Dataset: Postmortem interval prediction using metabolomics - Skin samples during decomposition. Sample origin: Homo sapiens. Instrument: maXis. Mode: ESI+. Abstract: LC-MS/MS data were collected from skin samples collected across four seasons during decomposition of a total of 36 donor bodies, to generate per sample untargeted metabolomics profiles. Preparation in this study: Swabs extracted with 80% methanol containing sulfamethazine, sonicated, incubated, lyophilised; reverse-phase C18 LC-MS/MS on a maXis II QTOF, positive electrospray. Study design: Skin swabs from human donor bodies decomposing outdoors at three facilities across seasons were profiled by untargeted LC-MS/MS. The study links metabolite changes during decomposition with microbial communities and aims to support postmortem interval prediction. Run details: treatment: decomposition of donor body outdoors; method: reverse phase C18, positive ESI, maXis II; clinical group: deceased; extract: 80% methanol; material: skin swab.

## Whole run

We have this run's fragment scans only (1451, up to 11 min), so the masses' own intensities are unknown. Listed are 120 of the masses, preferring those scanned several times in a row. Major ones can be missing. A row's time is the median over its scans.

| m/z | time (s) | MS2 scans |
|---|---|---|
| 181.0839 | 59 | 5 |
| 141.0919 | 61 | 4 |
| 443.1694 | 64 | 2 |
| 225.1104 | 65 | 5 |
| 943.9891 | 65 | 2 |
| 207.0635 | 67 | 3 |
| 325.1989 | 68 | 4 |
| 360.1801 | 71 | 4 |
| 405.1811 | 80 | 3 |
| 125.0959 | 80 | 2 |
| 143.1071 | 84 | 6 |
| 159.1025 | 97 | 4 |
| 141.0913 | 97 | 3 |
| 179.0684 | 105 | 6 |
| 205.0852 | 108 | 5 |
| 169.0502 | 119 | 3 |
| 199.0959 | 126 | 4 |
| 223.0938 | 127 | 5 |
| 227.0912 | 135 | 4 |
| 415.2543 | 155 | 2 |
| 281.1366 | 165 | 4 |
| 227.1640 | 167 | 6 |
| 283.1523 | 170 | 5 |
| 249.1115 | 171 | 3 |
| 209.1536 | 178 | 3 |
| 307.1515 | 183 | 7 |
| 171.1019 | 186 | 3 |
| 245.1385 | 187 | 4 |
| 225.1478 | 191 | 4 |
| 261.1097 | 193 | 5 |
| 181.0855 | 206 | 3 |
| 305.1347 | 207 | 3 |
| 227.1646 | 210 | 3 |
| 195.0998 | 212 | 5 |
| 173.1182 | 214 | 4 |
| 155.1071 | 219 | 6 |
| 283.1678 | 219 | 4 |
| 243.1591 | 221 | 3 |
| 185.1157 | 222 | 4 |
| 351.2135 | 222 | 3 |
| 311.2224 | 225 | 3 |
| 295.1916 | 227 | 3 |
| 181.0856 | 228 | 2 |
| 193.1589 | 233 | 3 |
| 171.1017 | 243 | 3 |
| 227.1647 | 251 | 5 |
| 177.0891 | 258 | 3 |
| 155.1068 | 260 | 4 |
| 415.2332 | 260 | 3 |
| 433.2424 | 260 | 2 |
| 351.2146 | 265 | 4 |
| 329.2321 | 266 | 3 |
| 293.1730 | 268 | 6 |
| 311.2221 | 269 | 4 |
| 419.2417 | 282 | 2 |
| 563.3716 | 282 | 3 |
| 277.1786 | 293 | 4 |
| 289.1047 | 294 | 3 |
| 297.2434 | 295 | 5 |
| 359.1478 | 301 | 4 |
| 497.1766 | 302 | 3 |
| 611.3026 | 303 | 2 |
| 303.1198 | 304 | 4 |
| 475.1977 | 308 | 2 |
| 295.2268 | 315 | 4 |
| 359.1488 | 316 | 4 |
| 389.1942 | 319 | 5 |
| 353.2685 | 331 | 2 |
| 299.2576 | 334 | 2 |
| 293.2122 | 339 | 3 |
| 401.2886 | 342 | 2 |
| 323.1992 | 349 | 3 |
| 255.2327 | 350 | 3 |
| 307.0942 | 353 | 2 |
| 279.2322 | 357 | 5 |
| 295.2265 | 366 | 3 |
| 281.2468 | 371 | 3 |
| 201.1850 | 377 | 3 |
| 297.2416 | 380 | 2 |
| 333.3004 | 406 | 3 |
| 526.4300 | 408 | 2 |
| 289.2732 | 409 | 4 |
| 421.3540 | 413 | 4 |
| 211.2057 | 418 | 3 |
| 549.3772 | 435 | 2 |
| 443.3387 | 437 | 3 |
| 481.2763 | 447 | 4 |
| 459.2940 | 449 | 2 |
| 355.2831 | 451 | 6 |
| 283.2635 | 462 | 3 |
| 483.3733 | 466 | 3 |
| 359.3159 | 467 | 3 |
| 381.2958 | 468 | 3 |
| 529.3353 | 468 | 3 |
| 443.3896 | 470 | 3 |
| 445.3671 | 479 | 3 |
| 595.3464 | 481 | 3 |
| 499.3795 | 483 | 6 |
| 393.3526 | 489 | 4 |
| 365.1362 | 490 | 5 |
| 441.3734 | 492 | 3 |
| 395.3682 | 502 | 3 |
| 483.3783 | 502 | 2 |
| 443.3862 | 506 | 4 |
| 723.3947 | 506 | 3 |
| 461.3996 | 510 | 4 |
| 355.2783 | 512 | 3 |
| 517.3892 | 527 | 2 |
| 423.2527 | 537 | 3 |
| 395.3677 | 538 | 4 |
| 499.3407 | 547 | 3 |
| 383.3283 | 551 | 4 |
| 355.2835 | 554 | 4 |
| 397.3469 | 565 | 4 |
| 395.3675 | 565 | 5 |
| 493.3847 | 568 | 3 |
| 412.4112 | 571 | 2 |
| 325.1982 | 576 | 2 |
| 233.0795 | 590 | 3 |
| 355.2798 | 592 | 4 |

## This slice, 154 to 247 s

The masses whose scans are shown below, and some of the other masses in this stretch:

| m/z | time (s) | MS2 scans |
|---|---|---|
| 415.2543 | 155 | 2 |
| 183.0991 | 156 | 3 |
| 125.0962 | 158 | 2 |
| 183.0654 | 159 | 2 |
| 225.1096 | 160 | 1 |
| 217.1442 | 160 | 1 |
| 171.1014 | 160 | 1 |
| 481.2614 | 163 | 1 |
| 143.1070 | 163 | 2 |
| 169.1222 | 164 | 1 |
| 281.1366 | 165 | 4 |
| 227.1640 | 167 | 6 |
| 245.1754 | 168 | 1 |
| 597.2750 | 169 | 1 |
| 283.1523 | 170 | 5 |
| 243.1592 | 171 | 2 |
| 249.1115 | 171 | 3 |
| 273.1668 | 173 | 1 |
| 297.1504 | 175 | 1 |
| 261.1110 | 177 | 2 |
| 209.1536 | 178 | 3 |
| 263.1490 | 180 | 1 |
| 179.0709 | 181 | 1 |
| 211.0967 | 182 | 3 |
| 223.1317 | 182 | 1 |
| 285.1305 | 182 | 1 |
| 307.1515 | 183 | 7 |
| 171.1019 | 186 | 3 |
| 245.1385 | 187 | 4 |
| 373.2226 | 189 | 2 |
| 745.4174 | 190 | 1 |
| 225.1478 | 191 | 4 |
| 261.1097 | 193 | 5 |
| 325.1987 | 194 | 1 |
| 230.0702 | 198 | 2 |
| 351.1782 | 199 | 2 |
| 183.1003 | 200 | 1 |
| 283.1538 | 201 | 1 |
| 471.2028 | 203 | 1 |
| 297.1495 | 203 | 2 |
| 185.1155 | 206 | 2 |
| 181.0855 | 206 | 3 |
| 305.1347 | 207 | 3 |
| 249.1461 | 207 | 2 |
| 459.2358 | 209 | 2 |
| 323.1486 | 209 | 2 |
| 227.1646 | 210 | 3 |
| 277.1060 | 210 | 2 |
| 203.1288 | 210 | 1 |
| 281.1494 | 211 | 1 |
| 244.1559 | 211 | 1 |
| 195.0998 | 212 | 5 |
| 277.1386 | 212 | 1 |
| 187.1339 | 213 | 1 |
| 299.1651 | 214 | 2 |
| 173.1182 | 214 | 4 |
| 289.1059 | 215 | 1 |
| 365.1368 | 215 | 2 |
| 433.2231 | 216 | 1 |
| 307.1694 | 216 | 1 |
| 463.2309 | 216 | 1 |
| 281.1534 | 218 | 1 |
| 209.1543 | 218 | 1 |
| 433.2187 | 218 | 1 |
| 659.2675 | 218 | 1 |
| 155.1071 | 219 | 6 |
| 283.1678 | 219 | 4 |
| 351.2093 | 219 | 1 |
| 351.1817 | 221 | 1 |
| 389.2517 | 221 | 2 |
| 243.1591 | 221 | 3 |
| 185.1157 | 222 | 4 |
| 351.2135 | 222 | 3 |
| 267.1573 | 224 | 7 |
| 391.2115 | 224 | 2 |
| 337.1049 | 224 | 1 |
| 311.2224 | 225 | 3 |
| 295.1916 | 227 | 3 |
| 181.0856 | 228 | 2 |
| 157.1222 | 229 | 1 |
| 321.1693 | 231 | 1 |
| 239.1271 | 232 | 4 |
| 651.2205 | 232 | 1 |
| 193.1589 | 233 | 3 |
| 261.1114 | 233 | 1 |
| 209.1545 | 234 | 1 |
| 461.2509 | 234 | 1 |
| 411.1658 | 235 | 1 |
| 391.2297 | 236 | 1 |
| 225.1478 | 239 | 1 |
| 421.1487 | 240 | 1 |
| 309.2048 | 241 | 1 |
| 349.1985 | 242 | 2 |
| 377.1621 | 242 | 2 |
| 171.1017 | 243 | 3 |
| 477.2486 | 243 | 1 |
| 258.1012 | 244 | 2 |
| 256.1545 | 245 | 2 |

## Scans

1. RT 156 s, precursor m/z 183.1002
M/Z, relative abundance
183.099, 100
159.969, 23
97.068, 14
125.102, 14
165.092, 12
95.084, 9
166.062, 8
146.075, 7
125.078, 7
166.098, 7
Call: Mass differences fit H2O to 165.092.

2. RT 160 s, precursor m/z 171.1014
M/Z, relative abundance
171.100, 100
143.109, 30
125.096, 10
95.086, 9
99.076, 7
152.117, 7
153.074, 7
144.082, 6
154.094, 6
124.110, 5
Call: Best ion formula, uncertain: C9H15O3+. (p = 0.64).
Peak assignments: 95.086 C7H11+ (C2H4O3 lost) | 125.096 C8H13O+ (CH2O2 lost) | 143.109 C8H15O2+ (CO lost)

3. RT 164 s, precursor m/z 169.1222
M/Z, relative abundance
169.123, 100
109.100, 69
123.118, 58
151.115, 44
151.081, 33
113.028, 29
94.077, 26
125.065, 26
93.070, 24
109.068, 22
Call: Likely formula C10H16O2 ([M+H]+, ion C10H17O2+).

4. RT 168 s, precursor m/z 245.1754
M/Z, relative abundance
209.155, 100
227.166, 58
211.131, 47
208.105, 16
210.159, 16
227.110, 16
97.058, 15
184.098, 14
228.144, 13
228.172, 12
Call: Best ion formula, uncertain: C13H25O4+. A better scan would help confirm this. (p = 0.79).
Peak assignments: 209.155 C13H21O2+ (2 H2O lost) | 211.131 C12H19O3+ | 227.166 C13H23O3+ (H2O lost)

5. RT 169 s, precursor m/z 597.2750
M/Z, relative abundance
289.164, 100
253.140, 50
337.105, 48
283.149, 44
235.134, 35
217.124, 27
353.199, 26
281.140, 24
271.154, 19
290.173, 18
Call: Likely formula C26H44O15 ([M+H]+, ion C26H45O15+). A better scan would help confirm this. (p = 0.88).
Peak assignments: 217.124 C14H17O2+ | 235.134 C14H19O3+ | 271.154 C14H23O5+ | 281.140 C15H21O5+ | 283.149 C22H19+ | 289.164 C14H25O6+ | 353.199 C19H29O6+

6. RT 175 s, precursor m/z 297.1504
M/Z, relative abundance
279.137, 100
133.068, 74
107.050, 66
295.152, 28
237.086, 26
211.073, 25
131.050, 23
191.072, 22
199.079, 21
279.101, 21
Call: Unassigned.

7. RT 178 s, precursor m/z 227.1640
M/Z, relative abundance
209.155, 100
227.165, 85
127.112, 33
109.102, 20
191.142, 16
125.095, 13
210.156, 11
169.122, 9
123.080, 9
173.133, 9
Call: The ion is C13H23O3+. (p = 1.00).
Peak assignments: 109.102 C8H13+ (C5H10O3 lost) | 123.080 C8H11O+ (C5H12O2 lost) | 125.095 C8H13O+ (C5H10O2 lost) | 127.112 C8H15O+ (C5H8O2 lost) | 169.122 C10H17O2+ (C3H6O lost) | 173.133 C13H17+ (3 H2O lost) | 191.142 C13H19O+ (2 H2O lost) | 209.155 C13H21O2+ (H2O lost) | 227.165 C13H23O3+ precursor

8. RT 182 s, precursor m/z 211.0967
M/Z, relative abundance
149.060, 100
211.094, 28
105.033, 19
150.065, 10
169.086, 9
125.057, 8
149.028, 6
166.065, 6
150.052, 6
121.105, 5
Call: Likely formula C11H14O4 ([M+H]+, ion C11H15O4+). (p = 0.91).
Peak assignments: 105.033 C7H5O+ (C4H10O3 lost) | 149.060 C9H9O2+ (C2H6O2 lost) | 169.086 C9H13O3+ (C2H2O lost)
Structure candidates for C11H14O4 [M+H]+, most likely first: 2-(2-Hydroxyethoxy)ethyl benzoate, O=C(OCCOCCO)c1ccccc1, p=0.29 | other, p=0.71

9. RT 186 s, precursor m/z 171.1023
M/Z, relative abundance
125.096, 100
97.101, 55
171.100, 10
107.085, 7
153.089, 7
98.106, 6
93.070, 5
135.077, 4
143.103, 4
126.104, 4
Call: The ion is C9H15O3+. (p = 0.98).
Peak assignments: 93.070 C7H9+ (C2H6O3 lost) | 97.101 C7H13+ (C2H2O3 lost) | 107.085 C8H11+ (CH2O2 + H2O lost) | 125.096 C8H13O+ (CH2O2 lost) | 171.100 C9H15O3+ precursor

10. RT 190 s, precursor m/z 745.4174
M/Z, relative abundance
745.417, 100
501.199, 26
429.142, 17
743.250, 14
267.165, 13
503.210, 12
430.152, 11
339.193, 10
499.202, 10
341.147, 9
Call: Best ion formula, uncertain: C32H66NaO17+. Another ion of the same compound would help confirm this.

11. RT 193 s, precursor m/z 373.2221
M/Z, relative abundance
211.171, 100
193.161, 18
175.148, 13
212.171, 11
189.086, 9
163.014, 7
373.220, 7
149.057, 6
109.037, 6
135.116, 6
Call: Likely formula C19H32O7 ([M+H]+, ion C19H33O7+). (p = 0.84).
Peak assignments: 135.116 C10H15+ | 175.148 C13H19+ (C6H14O7 lost) | 193.161 C13H21O+ (C6H12O6 lost) | 211.171 C13H23O2+ (C6H10O5 lost) | 373.220 C19H33O7+ precursor

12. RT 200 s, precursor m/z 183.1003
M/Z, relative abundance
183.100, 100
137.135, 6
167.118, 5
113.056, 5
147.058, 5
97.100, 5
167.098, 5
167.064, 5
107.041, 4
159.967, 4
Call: The ion is C10H15O3+. A better scan would help confirm this.

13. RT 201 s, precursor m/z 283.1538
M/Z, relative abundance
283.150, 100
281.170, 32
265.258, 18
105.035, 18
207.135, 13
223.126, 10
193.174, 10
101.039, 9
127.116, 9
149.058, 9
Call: Not annotated.

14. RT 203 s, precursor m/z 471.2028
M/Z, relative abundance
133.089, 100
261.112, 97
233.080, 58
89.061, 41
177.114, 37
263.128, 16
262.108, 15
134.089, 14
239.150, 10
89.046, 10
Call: Best ion formula, uncertain: C24H32NaO8+. A better scan would help confirm this. (p = 0.61).
Peak assignments: 89.061 C4H9O2+ | 177.114 C8H17O4+ | 239.150 C10H23O6+

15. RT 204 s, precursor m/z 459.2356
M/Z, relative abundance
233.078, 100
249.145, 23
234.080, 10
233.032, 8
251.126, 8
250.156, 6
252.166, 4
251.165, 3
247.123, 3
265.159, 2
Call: Best ion formula, uncertain: C26H35O7+. A better scan would help confirm this. Some main peaks are unassigned, so the spectrum may be mixed.

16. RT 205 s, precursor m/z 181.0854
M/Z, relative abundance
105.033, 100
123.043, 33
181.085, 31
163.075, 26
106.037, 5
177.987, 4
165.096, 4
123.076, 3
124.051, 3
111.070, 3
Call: The ion is C10H13O3+. (p = 1.00).
Peak assignments: 105.033 C7H5O+ (C3H8O2 lost) | 123.043 C7H7O2+ (C3H6O lost) | 163.075 C10H11O2+ (H2O lost) | 181.085 C10H13O3+ precursor

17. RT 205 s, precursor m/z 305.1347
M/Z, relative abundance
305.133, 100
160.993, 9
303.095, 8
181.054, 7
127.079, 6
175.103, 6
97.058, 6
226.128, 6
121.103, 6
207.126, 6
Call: Best ion formula, uncertain: C15H22NaO5+. Another ion of the same compound would help confirm this.

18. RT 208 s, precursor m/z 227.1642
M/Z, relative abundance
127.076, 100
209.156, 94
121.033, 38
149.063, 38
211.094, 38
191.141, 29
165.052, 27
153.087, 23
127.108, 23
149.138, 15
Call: Best ion formula, uncertain: C13H23O3+.

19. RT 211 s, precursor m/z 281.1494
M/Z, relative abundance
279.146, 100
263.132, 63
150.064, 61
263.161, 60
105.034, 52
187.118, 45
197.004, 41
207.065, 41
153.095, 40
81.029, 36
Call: Best ion formula, uncertain: C19H21O2+. A better scan would help confirm this. Some main peaks are unassigned, so the spectrum may be mixed.

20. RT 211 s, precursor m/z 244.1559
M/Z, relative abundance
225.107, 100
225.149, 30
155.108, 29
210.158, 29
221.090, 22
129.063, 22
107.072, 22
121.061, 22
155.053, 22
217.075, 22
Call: Best ion formula, uncertain: C12H22NO4+. A better scan would help confirm this. Some main peaks are unassigned, so the spectrum may be mixed.

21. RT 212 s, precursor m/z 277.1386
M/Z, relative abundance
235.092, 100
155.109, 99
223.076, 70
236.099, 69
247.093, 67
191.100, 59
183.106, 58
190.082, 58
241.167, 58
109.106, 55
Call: Mass differences fit C3H6 to 235.092.

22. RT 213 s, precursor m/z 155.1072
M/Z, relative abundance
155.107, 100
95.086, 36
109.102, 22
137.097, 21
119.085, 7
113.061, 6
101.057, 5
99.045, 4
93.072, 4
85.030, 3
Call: The ion is C9H15O2+. (p = 1.00).
Peak assignments: 85.030 C4H5O2+ (C5H10 lost) | 95.086 C7H11+ (C2H4O2 lost) | 99.045 C5H7O2+ (C4H8 lost) | 109.102 C8H13+ (CH2O2 lost) | 113.061 C6H9O2+ (C3H6 lost) | 119.085 C9H11+ (2 H2O lost) | 137.097 C9H13O+ (H2O lost) | 155.107 C9H15O2+ precursor

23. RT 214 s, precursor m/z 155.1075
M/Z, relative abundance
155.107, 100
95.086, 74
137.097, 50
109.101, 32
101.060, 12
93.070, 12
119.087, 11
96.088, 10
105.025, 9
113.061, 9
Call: The ion is C9H15O2+. Possibly formed in the source. (p = 1.00).
Peak assignments: 93.070 C7H9+ (C2H6O2 lost) | 95.086 C7H11+ (C2H4O2 lost) | 101.060 C5H9O2+ (C4H6 lost) | 109.101 C8H13+ (CH2O2 lost) | 113.061 C6H9O2+ (C3H6 lost) | 119.087 C9H11+ (2 H2O lost) | 137.097 C9H13O+ (H2O lost) | 155.107 C9H15O2+ precursor

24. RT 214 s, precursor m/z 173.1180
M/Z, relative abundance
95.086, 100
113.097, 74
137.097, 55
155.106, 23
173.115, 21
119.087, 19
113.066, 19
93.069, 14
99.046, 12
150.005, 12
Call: Likely formula C9H16O3 ([M+H]+, ion C9H17O3+). (p = 0.90).
Peak assignments: 93.069 C7H9+ | 95.086 C7H11+ (C2H6O3 lost) | 113.097 C7H13O+ (C2H4O2 lost) | 119.087 C9H11+ (3 H2O lost) | 137.097 C9H13O+ (2 H2O lost) | 155.106 C9H15O2+ (H2O lost)

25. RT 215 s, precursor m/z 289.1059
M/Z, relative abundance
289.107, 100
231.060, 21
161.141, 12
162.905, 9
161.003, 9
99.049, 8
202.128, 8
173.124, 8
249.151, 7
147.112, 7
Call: Low-mass fragments fit 161.141 C6H17N4O+.

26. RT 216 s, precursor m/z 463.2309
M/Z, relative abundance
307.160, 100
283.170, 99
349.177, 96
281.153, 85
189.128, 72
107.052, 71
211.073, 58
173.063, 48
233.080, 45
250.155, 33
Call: Best ion formula, uncertain: C25H35O8+. A better scan would help confirm this.

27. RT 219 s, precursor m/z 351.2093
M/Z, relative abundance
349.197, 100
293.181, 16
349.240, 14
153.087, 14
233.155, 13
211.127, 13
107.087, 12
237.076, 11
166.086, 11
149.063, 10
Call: Best ion formula, uncertain: C18H32NaO5+. A better scan would help confirm this.

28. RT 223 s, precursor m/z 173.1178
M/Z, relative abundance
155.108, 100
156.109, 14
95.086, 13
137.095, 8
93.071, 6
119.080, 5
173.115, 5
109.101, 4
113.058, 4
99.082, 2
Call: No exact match. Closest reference: delta-Decalactone, CCCCCC1CCCC(=O)O1 ([M+H]+ 171.1380), shifted by +1.9793 (+O -CH2). Likely C9H16O3, observed as [M+H]+. Treat the relationship as a lead only.
Peak assignments: 93.071 C7H9+ | 95.086 C7H11+ (C2H6O3 lost) | 109.101 C8H13+ (CH2O2 + H2O lost) | 137.095 C9H13O+ (2 H2O lost) | 155.108 C9H15O2+ (H2O lost) | 173.115 C9H17O3+ precursor

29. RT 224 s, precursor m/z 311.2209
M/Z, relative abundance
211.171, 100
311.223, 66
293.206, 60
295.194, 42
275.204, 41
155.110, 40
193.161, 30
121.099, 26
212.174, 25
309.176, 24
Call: Best ion formula, uncertain: C18H31O4+.

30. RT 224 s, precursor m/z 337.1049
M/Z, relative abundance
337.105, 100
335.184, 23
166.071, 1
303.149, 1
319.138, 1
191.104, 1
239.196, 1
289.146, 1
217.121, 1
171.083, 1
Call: Best ion formula, uncertain: C18H18NaO5+. Another ion of the same compound would help confirm this.

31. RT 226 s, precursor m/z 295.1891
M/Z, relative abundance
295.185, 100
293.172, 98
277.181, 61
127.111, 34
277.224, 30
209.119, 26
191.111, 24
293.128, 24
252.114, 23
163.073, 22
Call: Mass differences fit H2O to 277.181. Tentative formulas, best first: C17H27O4+, score 0.88. The first would be C17H26O4 as [M+H]+. Assuming C17H27O4+: peaks explained: 277.181 C17H25O3+, 209.119 C12H17O3+, 127.111 C8H15O+.

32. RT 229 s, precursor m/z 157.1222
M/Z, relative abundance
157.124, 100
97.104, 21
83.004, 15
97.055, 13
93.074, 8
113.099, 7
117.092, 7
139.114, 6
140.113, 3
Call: Likely formula C9H16O2 ([M+H]+, ion C9H17O2+).

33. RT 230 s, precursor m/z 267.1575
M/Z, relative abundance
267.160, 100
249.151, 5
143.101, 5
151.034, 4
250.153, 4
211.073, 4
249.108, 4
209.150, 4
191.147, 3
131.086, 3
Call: Best ion formula, uncertain: C15H23O4+. A better scan would help confirm this.

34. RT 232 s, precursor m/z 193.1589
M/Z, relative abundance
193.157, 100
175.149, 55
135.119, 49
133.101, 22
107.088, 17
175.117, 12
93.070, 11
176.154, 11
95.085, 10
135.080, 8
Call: The ion is C13H21O+. A better scan would help confirm this.

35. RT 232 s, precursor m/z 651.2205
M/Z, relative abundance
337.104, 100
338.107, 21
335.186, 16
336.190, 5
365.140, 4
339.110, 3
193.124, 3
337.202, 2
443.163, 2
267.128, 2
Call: The ion is C36H36NaO10+. A better scan would help confirm this. (p = 0.92)

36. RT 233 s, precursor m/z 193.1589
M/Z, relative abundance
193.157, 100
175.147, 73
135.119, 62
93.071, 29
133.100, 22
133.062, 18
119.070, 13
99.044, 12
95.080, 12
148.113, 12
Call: Likely formula C13H20O ([M+H]+, ion C13H21O+). (p = 0.80).
Peak assignments: 93.071 C7H9+ (C6H12O lost) | 133.100 C10H13+ (C3H8O lost) | 135.119 C10H15+ (C3H6O lost) | 175.147 C13H19+ (H2O lost) | 193.157 C13H21O+ precursor
Structure candidates for C13H20O [M+H]+, most likely first: CC(=O)CCC1=C(C)C=CCC1(C)C, p=0.19 | 1-(3-methyl-6-prop-1-en-2-ylcyclohex-2-en-1-yl)propan-2-one, C=C(C)C1CCC(C)=CC1CC(C)=O, p=0.14 | 2-[(1R,2S,3S,6R,7S)-3-tricyclo[5.2.1.02,6]decanyl]propanal, CC(C=O)C1CCC2C3CCC(C3)C12, p=0.04 | 4-(6,6-dimethyl-2-bicyclo[3.1.1]hept-2-enyl)butan-2-one, CC(=O)CCC1=CCC2CC1C2(C)C, p=0.03 | other, p=0.60

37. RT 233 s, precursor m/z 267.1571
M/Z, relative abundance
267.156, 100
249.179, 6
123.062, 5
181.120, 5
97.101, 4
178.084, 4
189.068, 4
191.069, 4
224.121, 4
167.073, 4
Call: Low-mass fragments fit 97.101 C7H13+.

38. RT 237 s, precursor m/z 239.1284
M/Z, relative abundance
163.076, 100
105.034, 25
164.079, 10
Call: Likely formula C13H18O4 ([M+H]+, ion C13H19O4+). (p = 1.00).
Peak assignments: 105.034 C7H5O+ (C6H14O3 lost) | 163.076 C10H11O2+ (C3H8O2 lost)

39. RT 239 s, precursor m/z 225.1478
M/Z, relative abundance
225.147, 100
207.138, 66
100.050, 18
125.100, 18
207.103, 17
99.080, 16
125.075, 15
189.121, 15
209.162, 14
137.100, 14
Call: Best ion formula, uncertain: C13H21O3+.

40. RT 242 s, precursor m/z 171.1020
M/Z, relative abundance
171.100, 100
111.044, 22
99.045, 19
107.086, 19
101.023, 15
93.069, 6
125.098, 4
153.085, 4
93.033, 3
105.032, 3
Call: Likely formula C9H14O3 ([M+H]+, ion C9H15O3+). (p = 0.91).
Peak assignments: 93.033 C6H5O+ | 93.069 C7H9+ (C2H6O3 lost) | 99.045 C5H7O2+ (C4H8O lost) | 101.023 C4H5O3+ (C5H10 lost) | 107.086 C8H11+ (CH2O2 + H2O lost) | 111.044 C6H7O2+ (C3H8O lost) | 125.098 C8H13O+ (CH2O2 lost) | 171.100 C9H15O3+ precursor

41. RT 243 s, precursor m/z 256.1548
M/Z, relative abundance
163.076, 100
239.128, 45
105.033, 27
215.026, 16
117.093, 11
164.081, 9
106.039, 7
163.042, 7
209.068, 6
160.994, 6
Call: Likely formula C13H18O4 ([M+NH4]+, ion C13H22NO4+). (p = 0.94).
Peak assignments: 105.033 C7H5O+ | 163.076 C10H11O2+ | 239.128 C13H19O4+ (NH3 lost)
Structure candidates for C13H18O4 [M+NH4]+, most likely first: 1-(2-hydroxypropoxy)propan-2-yl benzoate, CC(O)COCC(C)OC(=O)c1ccccc1, p=0.28 | 1-(1-hydroxypropan-2-yloxy)propan-2-yl benzoate, CC(CO)OCC(C)OC(=O)c1ccccc1, p=0.09 | 2-(2-hydroxypropoxy)propyl benzoate, CC(O)COC(C)COC(=O)c1ccccc1, p=0.07 | 2-(1-hydroxypropan-2-yloxy)propyl benzoate, CC(CO)OC(C)COC(=O)c1ccccc1, p=0.03 | other, p=0.53

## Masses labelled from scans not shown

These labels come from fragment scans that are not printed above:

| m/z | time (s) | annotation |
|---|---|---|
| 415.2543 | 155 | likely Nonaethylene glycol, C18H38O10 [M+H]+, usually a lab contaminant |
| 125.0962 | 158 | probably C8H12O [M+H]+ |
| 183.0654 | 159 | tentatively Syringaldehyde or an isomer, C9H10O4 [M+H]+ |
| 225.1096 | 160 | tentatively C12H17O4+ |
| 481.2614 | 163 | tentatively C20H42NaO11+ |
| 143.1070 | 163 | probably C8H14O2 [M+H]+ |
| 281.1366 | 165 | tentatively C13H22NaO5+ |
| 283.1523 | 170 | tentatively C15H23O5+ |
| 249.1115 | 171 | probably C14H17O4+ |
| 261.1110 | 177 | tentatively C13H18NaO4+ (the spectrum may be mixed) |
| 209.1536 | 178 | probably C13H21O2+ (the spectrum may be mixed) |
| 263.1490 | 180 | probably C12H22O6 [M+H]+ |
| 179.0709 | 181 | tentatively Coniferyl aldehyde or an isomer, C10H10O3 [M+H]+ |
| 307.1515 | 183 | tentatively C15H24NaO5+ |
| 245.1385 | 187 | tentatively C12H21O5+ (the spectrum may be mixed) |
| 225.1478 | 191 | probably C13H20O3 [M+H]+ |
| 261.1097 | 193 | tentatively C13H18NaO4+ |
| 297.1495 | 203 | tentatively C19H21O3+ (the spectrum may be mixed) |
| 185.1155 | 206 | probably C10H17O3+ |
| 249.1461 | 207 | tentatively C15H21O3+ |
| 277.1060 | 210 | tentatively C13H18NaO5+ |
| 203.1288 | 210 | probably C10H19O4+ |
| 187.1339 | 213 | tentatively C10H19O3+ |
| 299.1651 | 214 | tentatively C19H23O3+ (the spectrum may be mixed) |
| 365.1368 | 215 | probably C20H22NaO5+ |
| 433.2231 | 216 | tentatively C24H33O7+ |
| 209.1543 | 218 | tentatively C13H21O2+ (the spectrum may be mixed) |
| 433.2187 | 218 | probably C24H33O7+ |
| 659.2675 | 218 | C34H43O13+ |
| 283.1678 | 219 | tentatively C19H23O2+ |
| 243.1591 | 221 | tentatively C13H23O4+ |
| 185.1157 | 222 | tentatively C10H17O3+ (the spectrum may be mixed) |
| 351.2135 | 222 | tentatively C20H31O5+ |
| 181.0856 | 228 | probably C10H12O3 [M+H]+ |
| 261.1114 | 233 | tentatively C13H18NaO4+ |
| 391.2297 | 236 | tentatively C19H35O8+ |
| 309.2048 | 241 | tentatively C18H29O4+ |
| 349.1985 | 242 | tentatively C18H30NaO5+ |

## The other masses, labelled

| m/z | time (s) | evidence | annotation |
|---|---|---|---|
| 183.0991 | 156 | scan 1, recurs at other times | unknown (perhaps background, or a peak's tail) |
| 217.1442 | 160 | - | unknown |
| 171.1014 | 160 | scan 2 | tentatively C9H15O3+ |
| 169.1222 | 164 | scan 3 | probably C10H16O2 [M+H]+ |
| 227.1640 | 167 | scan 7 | C13H23O3+ |
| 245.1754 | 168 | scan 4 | tentatively C13H25O4+ |
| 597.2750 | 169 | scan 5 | probably C26H44O15 [M+H]+ |
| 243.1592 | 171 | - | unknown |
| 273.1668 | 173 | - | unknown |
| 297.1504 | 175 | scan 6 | unknown |
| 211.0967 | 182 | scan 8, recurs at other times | probably C11H14O4 [M+H]+ (perhaps background, or a peak's tail) |
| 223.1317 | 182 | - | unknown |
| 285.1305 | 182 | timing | probably [M+Na]+ of the molecule that gives 263.1490 (C12H22O6) |
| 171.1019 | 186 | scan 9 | C9H15O3+ |
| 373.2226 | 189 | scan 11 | probably C19H32O7 [M+H]+ |
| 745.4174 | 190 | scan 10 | tentatively C32H66NaO17+ |
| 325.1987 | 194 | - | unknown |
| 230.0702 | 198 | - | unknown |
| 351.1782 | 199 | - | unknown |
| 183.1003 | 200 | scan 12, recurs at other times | probably C10H15O3+ (perhaps background, or a peak's tail) |
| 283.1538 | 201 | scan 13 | unknown |
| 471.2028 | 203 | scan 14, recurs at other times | tentatively C24H32NaO8+ (perhaps background, or a peak's tail) |
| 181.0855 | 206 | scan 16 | C10H13O3+ |
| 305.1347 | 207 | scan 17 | tentatively C15H22NaO5+ |
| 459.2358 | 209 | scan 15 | tentatively C26H35O7+ (the spectrum may be mixed) |
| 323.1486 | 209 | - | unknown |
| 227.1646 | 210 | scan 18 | tentatively C13H23O3+ |
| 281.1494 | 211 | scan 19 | tentatively C19H21O2+ (the spectrum may be mixed) |
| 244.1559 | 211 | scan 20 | tentatively C12H22NO4+ (the spectrum may be mixed) |
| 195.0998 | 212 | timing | probably [M+Na]+ of the molecule that gives 173.1182 (C9H16O3) |
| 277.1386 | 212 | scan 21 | unknown |
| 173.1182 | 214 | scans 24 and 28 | probably C9H16O3 [M+H]+ |
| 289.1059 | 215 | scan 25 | unknown |
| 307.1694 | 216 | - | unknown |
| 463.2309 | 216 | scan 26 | tentatively C25H35O8+ |
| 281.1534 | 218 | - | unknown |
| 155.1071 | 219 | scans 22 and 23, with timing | probably [M+H-H2O]+ of the molecule that gives 173.1182 (C9H16O3) |
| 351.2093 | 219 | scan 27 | tentatively C18H32NaO5+ |
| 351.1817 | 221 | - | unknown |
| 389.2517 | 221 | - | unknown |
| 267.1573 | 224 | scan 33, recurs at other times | tentatively C15H23O4+ (perhaps background, or a peak's tail) |
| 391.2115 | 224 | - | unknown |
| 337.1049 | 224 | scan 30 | tentatively C18H18NaO5+ |
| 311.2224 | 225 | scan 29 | tentatively C18H31O4+ |
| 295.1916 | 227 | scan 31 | unknown |
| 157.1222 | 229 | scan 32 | probably C9H16O2 [M+H]+ |
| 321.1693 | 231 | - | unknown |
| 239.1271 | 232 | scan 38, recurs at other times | probably C13H18O4 [M+H]+ (perhaps background, or a peak's tail) |
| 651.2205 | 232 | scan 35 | probably C36H36NaO10+ |
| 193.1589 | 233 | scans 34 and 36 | probably C13H20O [M+H]+ |
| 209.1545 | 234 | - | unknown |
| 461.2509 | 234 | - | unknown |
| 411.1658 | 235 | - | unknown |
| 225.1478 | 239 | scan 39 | tentatively C13H21O3+ |
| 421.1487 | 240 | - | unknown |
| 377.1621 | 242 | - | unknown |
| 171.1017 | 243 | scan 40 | probably C9H14O3 [M+H]+ |
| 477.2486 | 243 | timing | probably [2M+H]+ of the molecule that gives 256.1545 (C13H18O4) |
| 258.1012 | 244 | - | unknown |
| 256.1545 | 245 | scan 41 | probably C13H18O4 [M+NH4]+ |

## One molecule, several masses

- At 180 s, 2 masses probably come from one molecule, C12H22O6: 263.1490 [M+H]+ and 285.1305 [M+Na]+.
- At 214 s, 3 masses probably come from one molecule, C9H16O3: 173.1182 [M+H]+, 195.0998 [M+Na]+ and 155.1071 [M+H-H2O]+.
- At 245 s, 2 masses probably come from one molecule, C13H18O4: 256.1545 [M+NH4]+ and 477.2486 [2M+H]+.